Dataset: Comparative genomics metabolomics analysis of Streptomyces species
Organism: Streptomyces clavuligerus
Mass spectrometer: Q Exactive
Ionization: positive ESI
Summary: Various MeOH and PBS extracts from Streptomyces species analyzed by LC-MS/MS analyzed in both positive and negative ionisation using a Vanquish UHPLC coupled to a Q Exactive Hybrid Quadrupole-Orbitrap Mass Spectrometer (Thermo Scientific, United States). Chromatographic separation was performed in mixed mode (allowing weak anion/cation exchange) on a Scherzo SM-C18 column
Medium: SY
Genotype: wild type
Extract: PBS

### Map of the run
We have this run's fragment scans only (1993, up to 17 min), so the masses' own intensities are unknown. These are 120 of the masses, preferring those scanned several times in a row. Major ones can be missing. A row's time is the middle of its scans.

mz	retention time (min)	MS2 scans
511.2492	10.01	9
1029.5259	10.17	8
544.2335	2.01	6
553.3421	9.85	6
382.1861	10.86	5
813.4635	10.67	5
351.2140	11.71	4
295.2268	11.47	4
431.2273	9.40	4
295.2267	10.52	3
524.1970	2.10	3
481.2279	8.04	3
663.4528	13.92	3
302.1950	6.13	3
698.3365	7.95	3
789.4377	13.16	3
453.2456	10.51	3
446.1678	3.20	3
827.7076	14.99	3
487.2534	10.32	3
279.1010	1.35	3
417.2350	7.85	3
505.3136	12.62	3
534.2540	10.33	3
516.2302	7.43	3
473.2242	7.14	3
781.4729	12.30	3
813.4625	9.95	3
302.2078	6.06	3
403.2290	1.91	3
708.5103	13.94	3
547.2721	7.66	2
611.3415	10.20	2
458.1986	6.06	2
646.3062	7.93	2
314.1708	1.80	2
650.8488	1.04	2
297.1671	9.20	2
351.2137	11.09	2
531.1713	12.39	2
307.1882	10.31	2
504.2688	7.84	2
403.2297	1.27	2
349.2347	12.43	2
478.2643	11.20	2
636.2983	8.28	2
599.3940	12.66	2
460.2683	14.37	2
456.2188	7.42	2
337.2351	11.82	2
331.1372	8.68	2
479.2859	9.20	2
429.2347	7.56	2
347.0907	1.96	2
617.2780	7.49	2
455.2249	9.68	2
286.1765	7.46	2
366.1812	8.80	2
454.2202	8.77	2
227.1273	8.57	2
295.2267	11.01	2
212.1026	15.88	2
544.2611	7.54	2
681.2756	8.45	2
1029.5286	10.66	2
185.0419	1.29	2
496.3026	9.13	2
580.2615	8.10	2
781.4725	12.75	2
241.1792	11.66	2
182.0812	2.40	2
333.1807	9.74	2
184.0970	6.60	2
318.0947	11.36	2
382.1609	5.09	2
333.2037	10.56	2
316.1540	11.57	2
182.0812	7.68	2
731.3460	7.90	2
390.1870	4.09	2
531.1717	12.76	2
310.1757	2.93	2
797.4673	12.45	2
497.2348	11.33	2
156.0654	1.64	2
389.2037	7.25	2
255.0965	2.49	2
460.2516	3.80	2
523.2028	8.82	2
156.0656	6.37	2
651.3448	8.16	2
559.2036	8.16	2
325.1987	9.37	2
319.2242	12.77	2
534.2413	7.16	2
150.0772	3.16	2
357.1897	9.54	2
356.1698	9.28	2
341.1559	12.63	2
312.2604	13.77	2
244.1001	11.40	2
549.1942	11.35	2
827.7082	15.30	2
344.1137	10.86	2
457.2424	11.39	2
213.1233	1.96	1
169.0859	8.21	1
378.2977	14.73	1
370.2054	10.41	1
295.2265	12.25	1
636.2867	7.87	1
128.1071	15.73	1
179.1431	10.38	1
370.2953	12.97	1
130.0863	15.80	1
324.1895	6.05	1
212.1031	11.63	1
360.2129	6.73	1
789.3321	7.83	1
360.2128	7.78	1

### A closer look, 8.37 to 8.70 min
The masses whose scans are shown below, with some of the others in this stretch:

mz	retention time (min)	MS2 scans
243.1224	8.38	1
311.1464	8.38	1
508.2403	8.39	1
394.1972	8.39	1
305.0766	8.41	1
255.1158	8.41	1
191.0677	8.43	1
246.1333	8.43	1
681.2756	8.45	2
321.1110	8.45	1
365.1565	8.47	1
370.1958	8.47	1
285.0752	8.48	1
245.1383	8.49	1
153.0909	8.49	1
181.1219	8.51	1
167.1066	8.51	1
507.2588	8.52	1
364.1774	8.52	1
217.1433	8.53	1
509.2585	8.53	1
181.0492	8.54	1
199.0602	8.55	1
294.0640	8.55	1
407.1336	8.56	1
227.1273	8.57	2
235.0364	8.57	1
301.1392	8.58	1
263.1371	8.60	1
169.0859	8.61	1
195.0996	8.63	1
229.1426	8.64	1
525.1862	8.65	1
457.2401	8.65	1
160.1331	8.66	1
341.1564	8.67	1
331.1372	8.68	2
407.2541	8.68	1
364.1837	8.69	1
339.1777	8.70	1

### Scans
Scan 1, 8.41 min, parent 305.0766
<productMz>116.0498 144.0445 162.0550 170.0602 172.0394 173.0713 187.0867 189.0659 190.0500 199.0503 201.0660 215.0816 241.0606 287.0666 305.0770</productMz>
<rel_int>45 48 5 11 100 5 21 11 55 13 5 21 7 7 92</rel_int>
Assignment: [M+H]+ of C14H12N2O6; a weak lead is 2-(2-oxo-1,2-dihydroquinoline-4-carboxamido)succinic acid, O=C(O)CC(NC(=O)c1cc(O)nc2ccccc12)C(=O)O or something close to it. Confidence 0.50. Class: Carboxylic acids and derivatives.
Ranked candidates for C14H12N2O6 [M+H]+: 2-(2-oxo-1,2-dihydroquinoline-4-carboxamido)succinic acid, O=C(O)CC(NC(=O)c1cc(O)nc2ccccc12)C(=O)O (0.30); not listed (0.70)
Peaks: 305.0770: C14H13N2O6+ (precursor); 287.0666: C14H11N2O5+ (H2O lost); 241.0606: C13H9N2O3+ (CH2O2 + H2O lost); 215.0816: C12H11N2O2+ (C2H2O4 lost); 201.0660: C11H9N2O2+; 199.0503: C11H7N2O2+; 190.0500: C10H8NO3+; 189.0659: C10H9N2O2+; 187.0867: C11H11N2O+; 173.0713: C10H9N2O+; 172.0394: C10H6NO2+; 170.0602: C11H8NO+; 162.0550: C9H8NO2+; 144.0445: C9H6NO+; 116.0498: C8H6N+

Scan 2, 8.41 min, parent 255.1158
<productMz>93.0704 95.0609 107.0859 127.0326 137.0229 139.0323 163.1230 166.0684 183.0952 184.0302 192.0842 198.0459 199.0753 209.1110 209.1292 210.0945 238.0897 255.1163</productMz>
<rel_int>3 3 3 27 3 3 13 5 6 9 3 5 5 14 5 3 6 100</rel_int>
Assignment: Ion formula probably C12H19N2O2S+. Confidence 0.76.
Peaks: 255.1163: C12H19N2O2S+ (precursor); 238.0897: C12H16NO2S+ (NH3 lost); 210.0945: C11H16NOS+ (CH3NO lost); 209.1292: C11H17N2O2+ (CH2S lost); 209.1110: C11H17N2S+ (CH2O2 lost); 198.0459: C8H10N2O2S+•; 192.0842: C11H14NS+ (CH5NO2 lost); 184.0302: C7H8N2O2S+•; 183.0952: C9H15N2S+ (C3H4O2 lost); 166.0684: C9H12NS+ (C3H7NO2 lost); 163.1230: C10H15N2+ (C2H4O2S lost); 139.0323: C6H7N2S+; 127.0326: C5H7N2S+; 107.0859: C8H11+; 95.0609: C5H7N2+; 93.0704: C7H9+

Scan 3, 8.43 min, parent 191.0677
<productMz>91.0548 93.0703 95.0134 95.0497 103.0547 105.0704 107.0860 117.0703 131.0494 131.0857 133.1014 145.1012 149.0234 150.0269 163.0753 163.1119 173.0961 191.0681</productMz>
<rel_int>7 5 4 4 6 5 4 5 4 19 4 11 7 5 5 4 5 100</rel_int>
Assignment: Fragments with one fitting formula: 107.0860 C8H11+, 105.0704 C8H9+, 95.0497 C6H7O+, 95.0134 C5H3O2+, 93.0703 C7H9+, 91.0548 C7H7+. No formula scored well. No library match.

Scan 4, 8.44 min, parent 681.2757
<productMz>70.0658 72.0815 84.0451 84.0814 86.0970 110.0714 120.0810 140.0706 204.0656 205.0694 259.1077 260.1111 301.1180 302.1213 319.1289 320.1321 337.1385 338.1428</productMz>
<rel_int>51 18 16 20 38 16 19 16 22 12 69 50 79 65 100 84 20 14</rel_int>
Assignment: Fragments with one fitting formula: 140.0706 C7H10NO2+, 120.0810 C8H10N+, 110.0714 C5H8N3+, 86.0970 C5H12N+, 84.0814 C5H10N+, 84.0451 C4H6NO+. No formula scored well. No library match.

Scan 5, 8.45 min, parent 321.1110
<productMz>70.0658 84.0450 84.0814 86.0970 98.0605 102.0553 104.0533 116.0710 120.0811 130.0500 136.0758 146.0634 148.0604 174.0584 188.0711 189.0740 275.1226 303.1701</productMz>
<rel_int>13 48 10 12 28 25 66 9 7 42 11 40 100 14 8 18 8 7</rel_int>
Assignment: Ion C12H21N2O6S+, likely [M+H]+ of C12H20N2O6S; structure open. Confidence 0.92. Class: Carboxylic acids and derivatives.
Ranked candidates for C12H20N2O6S [M+H]+: CSCCC(NC(C)=O)C(=O)NC(CCC(=O)O)C(=O)O (in silico) (0.23); not listed (0.77)
Peaks: 188.0711: C11H10NO2+; 174.0584: C7H12NO2S+; 148.0604: C5H10NO4+; 146.0634: C6H12NOS+; 136.0758: C8H10NO+; 130.0500: C5H8NO3+; 120.0811: C8H10N+; 116.0710: C5H10NO2+; 104.0533: C4H10NS+; 102.0553: C4H8NO2+; 98.0605: C5H8NO+; 86.0970: C5H12N+; 84.0814: C5H10N+; 84.0450: C4H6NO+; 70.0658: C4H8N+

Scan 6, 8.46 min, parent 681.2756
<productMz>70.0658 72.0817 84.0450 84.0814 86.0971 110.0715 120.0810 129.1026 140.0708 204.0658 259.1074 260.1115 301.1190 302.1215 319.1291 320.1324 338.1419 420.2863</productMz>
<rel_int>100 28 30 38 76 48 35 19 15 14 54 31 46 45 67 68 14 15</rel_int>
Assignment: Fragments with one fitting formula: 140.0708 C7H10NO2+, 129.1026 C6H13N2O+, 120.0810 C8H10N+, 110.0715 C5H8N3+, 86.0971 C5H12N+, 84.0814 C5H10N+, 84.0450 C4H6NO+. No formula scored well. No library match.

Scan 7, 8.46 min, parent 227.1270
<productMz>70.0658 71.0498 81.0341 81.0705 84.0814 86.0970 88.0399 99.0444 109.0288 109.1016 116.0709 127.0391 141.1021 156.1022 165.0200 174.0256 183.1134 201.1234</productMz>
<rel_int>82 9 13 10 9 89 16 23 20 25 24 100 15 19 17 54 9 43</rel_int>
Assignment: Fragments with one fitting formula: 156.1022 C8H14NO2+, 127.0391 C6H7O3+, 109.1016 C8H13+, 109.0288 C6H5O2+, 99.0444 C5H7O2+, 86.0970 C5H12N+, 84.0814 C5H10N+, 81.0705 C6H9+, 81.0341 C5H5O+. No formula scored well. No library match.

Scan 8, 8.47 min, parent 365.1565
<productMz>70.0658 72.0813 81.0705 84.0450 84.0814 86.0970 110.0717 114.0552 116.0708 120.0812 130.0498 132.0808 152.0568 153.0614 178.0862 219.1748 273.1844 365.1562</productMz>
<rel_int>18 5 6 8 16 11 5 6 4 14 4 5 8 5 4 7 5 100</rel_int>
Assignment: Ion formula probably C15H21N6O5+. This spectrum alone may not be enough to confirm it. Confidence 0.65.
Peaks: 365.1562: C15H21N6O5+ (precursor); 178.0862: C10H12NO2+; 152.0568: C5H6N5O+; 132.0808: C9H10N+; 130.0498: C5H8NO3+; 120.0812: C8H10N+; 116.0708: C5H10NO2+; 114.0552: C5H8NO2+; 110.0717: C5H8N3+; 86.0970: C5H12N+; 84.0814: C5H10N+; 84.0450: C4H6NO+; 81.0705: C6H9+; 72.0813: C4H10N+; 70.0658: C4H8N+

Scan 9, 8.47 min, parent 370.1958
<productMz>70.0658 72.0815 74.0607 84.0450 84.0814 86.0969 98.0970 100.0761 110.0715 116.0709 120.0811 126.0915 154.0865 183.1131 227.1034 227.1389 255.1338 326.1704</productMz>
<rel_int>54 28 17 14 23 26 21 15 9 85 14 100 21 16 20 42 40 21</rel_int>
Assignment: Fragments with one fitting formula: 154.0865 C8H12NO2+, 126.0915 C7H12NO+, 120.0811 C8H10N+, 116.0709 C5H10NO2+, 110.0715 C5H8N3+, 100.0761 C5H10NO+, 98.0970 C6H12N+, 86.0969 C5H12N+, 84.0814 C5H10N+, 84.0450 C4H6NO+. No formula scored well. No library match.

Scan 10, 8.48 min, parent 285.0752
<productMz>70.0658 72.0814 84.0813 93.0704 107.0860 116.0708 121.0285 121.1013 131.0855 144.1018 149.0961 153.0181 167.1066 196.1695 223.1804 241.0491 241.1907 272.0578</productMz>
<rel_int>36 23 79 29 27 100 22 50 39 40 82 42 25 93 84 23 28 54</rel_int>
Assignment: Fragments with one fitting formula: 149.0961 C10H13O+, 144.1018 C7H14NO2+, 131.0855 C10H11+, 116.0708 C5H10NO2+, 107.0860 C8H11+, 93.0704 C7H9+, 84.0813 C5H10N+, 72.0814 C4H10N+. No formula scored well. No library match.

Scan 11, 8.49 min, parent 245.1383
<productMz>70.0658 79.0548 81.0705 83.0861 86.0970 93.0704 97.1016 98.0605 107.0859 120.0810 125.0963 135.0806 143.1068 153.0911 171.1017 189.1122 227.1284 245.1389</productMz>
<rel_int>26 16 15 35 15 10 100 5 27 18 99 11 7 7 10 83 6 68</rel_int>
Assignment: Precursor loses C6H10O5 to 83.0861. Fragments with one fitting formula: 171.1017 C9H15O3+, 143.1068 C8H15O2+, 125.0963 C8H13O+, 120.0810 C8H10N+, 107.0859 C8H11+, 98.0605 C5H8NO+, 97.1016 C7H13+, 93.0704 C7H9+, 86.0970 C5H12N+, 83.0861 C6H11+, 81.0705 C6H9+, 79.0548 C6H7+. No formula scored well. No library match.

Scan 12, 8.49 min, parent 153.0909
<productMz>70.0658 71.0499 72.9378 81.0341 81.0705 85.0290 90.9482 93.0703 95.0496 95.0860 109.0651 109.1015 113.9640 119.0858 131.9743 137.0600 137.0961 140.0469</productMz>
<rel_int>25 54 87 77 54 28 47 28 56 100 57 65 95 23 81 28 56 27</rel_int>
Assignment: Precursor loses CO2 to 109.1015, C2H4O2 to 93.0703, C5H8 to 85.0290. Fragments with one fitting formula: 137.0961 C9H13O+, 137.0600 C8H9O2+, 119.0858 C9H11+, 109.1015 C8H13+, 109.0651 C7H9O+, 95.0860 C7H11+, 95.0496 C6H7O+, 93.0703 C7H9+, 85.0290 C4H5O2+, 81.0705 C6H9+, 81.0341 C5H5O+. No formula scored well. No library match.

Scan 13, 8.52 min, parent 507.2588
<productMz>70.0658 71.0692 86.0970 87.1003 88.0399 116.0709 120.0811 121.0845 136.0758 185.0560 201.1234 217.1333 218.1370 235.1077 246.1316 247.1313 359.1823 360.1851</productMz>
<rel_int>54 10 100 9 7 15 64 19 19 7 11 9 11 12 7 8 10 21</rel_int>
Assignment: Fragments with one fitting formula: 136.0758 C8H10NO+, 120.0811 C8H10N+, 116.0709 C5H10NO2+, 88.0399 C3H6NO2+, 86.0970 C5H12N+. No formula scored well. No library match.

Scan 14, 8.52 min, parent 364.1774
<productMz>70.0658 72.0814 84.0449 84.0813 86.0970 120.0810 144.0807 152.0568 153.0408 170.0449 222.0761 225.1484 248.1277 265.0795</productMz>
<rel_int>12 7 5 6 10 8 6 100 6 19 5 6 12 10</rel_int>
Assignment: Fragments with one fitting formula: 144.0807 C10H10N+, 120.0810 C8H10N+, 86.0970 C5H12N+, 84.0813 C5H10N+, 72.0814 C4H10N+. No formula scored well. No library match.

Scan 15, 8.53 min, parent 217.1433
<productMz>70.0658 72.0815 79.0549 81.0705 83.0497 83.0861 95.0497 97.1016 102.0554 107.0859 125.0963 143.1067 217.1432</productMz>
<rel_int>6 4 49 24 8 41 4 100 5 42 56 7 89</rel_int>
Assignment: Tentatively the lipid MG 8:0;O (C11H22O5, [M+H-H2O]+). Confidence 0.70.
Peaks: 217.1432: C11H21O4+ (precursor); 143.1067: C8H15O2+ (C3H6O2 lost); 125.0963: C8H13O+ (C3H8O3 lost); 107.0859: C8H11+; 97.1016: C7H13+; 95.0497: C6H7O+; 83.0861: C6H11+; 83.0497: C5H7O+; 81.0705: C6H9+; 79.0549: C6H7+

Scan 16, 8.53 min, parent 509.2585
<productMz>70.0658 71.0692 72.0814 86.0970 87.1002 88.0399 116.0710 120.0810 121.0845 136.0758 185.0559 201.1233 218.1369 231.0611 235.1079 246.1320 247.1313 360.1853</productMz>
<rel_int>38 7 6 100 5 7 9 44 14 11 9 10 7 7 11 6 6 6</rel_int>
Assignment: Fragments with one fitting formula: 136.0758 C8H10NO+, 120.0810 C8H10N+, 116.0710 C5H10NO2+, 88.0399 C3H6NO2+, 86.0970 C5H12N+, 72.0814 C4H10N+. No formula scored well. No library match.

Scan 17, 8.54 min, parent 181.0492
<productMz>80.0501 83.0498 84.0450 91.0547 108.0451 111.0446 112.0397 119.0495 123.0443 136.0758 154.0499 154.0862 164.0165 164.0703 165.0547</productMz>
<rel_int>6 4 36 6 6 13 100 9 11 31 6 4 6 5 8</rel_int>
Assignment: Ion formula probably C9H9O4+. Some main peaks are unassigned, so the spectrum may be mixed.

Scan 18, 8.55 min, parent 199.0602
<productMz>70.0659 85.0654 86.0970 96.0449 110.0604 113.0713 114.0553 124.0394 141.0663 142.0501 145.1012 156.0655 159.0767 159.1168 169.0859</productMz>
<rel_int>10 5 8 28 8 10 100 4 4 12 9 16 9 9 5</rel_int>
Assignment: Ion formula probably C9H11O5+. This ion alone may not settle the call. Some main peaks are unassigned, so the spectrum may be mixed.

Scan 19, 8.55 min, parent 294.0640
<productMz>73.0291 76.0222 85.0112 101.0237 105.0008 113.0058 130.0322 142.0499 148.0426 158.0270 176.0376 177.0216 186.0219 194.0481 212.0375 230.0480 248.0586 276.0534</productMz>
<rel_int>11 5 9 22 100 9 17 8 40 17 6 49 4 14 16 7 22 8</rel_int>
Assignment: Ion C10H16NO7S+, likely [M+H]+ of C10H15NO7S; structure open. Confidence 1.00. Class: Carboxylic acids and derivatives.
Ranked candidates for C10H15NO7S [M+H]+: O=C(O)CCSCC(NC(=O)CCC(=O)O)C(=O)O (in silico) (0.11); NC(CSCCC(=O)OC(=O)CCC(=O)O)C(=O)O (in silico) (0.03); not listed (0.86)
Peaks: 276.0534: C10H14NO6S+ (H2O lost); 248.0586: C9H14NO5S+ (CH2O2 lost); 230.0480: C9H12NO4S+ (CH2O2 + H2O lost); 212.0375: C9H10NO3S+; 194.0481: C6H12NO4S+; 186.0219: C7H8NO3S+; 177.0216: C6H9O4S+; 176.0376: C6H10NO3S+; 158.0270: C6H8NO2S+; 148.0426: C5H10NO2S+; 142.0499: C6H8NO3+; 130.0322: C5H8NOS+; 113.0058: C5H5OS+; 105.0008: C3H5O2S+; 101.0237: C4H5O3+; 85.0112: C4H5S+; 76.0222: C2H6NS+; 73.0291: C3H5O2+

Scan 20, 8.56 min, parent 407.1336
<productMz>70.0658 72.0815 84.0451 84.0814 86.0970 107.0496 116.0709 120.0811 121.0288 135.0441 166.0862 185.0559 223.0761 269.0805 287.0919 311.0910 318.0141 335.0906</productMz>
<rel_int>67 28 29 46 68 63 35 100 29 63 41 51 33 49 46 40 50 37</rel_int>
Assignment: Fragments with one fitting formula: 120.0811 C8H10N+, 116.0709 C5H10NO2+, 107.0496 C7H7O+, 86.0970 C5H12N+, 84.0814 C5H10N+, 84.0451 C4H6NO+, 72.0815 C4H10N+. No formula scored well. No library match.

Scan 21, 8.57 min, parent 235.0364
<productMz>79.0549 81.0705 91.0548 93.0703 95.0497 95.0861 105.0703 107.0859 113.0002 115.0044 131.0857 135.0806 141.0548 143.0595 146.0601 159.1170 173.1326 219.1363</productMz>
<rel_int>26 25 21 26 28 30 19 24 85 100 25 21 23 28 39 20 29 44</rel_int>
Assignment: Fragments with one fitting formula: 141.0548 C7H9O3+, 95.0861 C7H11+, 95.0497 C6H7O+, 93.0703 C7H9+, 91.0548 C7H7+, 81.0705 C6H9+, 79.0549 C6H7+. No formula scored well. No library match.

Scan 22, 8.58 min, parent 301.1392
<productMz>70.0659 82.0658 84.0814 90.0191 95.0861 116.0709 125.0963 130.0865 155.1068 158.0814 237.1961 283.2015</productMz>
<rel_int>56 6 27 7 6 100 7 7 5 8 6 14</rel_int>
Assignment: Ion C13H21N2O6+, likely [M+H]+ of C13H20N2O6; structure open. Confidence 0.94.
Ranked candidates for C13H20N2O6 [M+H]+: CCC(C)C(NC(=O)C(=O)O)C(=O)N1CCCC1C(=O)O (in silico) (0.07); CC(C)CC(NC(=O)C(=O)O)C(=O)N1CCCC1C(=O)O (in silico) (0.04); not listed (0.89)
Peaks: 158.0814: C7H12NO3+; 155.1068: C9H15O2+; 130.0865: C6H12NO2+; 125.0963: C8H13O+; 116.0709: C5H10NO2+; 95.0861: C7H11+; 90.0191: C2H4NO3+; 84.0814: C5H10N+; 82.0658: C5H8N+; 70.0659: C4H8N+

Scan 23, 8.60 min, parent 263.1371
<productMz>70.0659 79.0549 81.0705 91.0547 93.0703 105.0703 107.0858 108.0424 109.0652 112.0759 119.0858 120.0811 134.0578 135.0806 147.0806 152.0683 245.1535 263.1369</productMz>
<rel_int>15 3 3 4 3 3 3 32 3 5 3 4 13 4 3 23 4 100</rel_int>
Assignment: Ion formula probably C12H20N2NaO3+. A better scan would help confirm this. Confidence 0.67.
Ranked candidates for C12H20N2O3 [M+Na]+: 1-[1-[1-(2-oxopyrrolidin-1-yl)ethoxy]ethyl]pyrrolidin-2-one, CC(OC(C)N1CCCC1=O)N1CCCC1=O (0.18); C=C(C)C(=O)NC(C)OC(C)NC(=O)C(=C)C (0.04); not listed (0.78)
Peaks: 263.1369: C12H20N2NaO3+ (precursor); 152.0683: C6H11NNaO2+; 147.0806: C10H11O+; 135.0806: C9H11O+; 134.0578: C6H9NNaO+; 120.0811: C8H10N+; 119.0858: C9H11+; 112.0759: C6H10NO+; 109.0652: C7H9O+; 108.0424: C4H7NNaO+; 107.0858: C8H11+; 105.0703: C8H9+; 93.0703: C7H9+; 91.0547: C7H7+; 81.0705: C6H9+; 79.0549: C6H7+; 70.0659: C4H8N+

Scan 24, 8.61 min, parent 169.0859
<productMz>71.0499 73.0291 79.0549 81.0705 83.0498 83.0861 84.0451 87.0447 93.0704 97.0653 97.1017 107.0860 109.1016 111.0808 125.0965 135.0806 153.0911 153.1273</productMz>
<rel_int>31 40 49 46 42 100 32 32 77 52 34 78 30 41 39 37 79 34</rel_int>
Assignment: Precursor loses CO2 to 125.0965, C3H2O3 to 83.0861. Fragments with one fitting formula: 135.0806 C9H11O+, 125.0965 C8H13O+, 111.0808 C7H11O+, 109.1016 C8H13+, 107.0860 C8H11+, 97.1017 C7H13+, 97.0653 C6H9O+, 93.0704 C7H9+, 87.0447 C4H7O2+, 83.0861 C6H11+, 83.0498 C5H7O+, 81.0705 C6H9+, 79.0549 C6H7+. No formula scored well. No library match.

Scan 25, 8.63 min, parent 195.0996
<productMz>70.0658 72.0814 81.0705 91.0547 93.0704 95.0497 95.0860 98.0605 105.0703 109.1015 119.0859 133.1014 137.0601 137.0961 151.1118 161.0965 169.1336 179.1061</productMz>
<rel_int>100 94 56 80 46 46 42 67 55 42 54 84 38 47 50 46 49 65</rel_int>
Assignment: Fragments with one fitting formula: 137.0961 C9H13O+, 137.0601 C8H9O2+, 109.1015 C8H13+, 95.0860 C7H11+, 81.0705 C6H9+, 72.0814 C4H10N+. No formula scored well. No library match.

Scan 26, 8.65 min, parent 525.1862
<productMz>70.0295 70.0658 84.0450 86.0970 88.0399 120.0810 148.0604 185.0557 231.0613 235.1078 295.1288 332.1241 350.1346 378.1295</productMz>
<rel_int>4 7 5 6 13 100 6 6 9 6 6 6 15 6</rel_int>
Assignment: Fragments with one fitting formula: 120.0810 C8H10N+, 88.0399 C3H6NO2+, 86.0970 C5H12N+. No formula scored well. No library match.

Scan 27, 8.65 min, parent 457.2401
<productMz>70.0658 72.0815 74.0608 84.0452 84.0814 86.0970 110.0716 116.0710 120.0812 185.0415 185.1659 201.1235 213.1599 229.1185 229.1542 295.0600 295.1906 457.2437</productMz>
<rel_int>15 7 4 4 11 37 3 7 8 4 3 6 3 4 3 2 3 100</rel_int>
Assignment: Ion formula probably C19H33N6O7+. This spectrum alone may not be enough to confirm it. Confidence 0.53.
Peaks: 457.2437: C19H33N6O7+ (precursor); 229.1185: C10H17N2O4+; 213.1599: C11H21N2O2+; 201.1235: C9H17N2O3+; 185.1659: C10H21N2O+; 120.0812: C8H10N+; 116.0710: C5H10NO2+; 110.0716: C5H8N3+; 86.0970: C5H12N+; 84.0814: C5H10N+; 84.0452: C4H6NO+; 74.0608: C3H8NO+; 72.0815: C4H10N+; 70.0658: C4H8N+

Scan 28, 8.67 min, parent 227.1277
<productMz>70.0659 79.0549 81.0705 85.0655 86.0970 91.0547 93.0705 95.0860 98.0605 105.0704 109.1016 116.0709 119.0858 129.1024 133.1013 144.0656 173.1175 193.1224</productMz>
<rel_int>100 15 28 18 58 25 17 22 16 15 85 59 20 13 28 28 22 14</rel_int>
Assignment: Precursor loses C5H8O4 to 95.0860, C6H10O4 to 81.0705. Fragments with one fitting formula: 173.1175 C9H17O3+, 133.1013 C10H13+, 119.0858 C9H11+, 109.1016 C8H13+, 105.0704 C8H9+, 95.0860 C7H11+, 93.0705 C7H9+, 91.0547 C7H7+, 86.0970 C5H12N+, 85.0655 C5H9O+, 81.0705 C6H9+. No formula scored well. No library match.

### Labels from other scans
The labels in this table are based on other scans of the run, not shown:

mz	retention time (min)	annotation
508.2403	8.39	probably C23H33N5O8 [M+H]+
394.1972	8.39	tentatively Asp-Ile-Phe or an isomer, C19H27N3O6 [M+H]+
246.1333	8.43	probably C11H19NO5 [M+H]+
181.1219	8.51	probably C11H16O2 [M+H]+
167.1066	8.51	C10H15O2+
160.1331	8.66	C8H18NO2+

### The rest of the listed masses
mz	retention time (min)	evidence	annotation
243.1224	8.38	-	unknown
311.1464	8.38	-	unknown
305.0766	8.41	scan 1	tentatively 2-(2-oxo-1,2-dihydroquinoline-4-carboxamido)succinic acid or an isomer, C14H12N2O6 [M+H]+
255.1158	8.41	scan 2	tentatively C12H19N2O2S+
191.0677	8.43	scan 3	unknown
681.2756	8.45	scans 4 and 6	unknown
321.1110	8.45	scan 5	probably C12H20N2O6S [M+H]+
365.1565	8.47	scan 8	tentatively C15H21N6O5+
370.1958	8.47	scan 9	unknown
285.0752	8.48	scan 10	unknown
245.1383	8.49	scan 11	unknown
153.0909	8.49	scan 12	unknown
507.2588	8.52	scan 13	unknown
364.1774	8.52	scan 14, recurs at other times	unknown (perhaps background, or a peak's tail)
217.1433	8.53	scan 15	tentatively MG 8:0;O, C11H22O5 [M+H-H2O]+
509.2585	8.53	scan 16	unknown
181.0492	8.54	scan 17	tentatively C9H9O4+ (the spectrum may be mixed)
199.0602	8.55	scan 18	tentatively C9H11O5+ (the spectrum may be mixed)
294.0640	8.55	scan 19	probably C10H15NO7S [M+H]+
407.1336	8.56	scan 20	unknown
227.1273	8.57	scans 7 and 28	unknown
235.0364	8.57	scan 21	unknown
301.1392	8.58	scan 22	probably C13H20N2O6 [M+H]+
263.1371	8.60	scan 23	tentatively C12H20N2NaO3+
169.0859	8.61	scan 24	unknown
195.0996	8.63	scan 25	unknown
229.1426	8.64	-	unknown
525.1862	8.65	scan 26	unknown
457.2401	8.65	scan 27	tentatively C19H33N6O7+
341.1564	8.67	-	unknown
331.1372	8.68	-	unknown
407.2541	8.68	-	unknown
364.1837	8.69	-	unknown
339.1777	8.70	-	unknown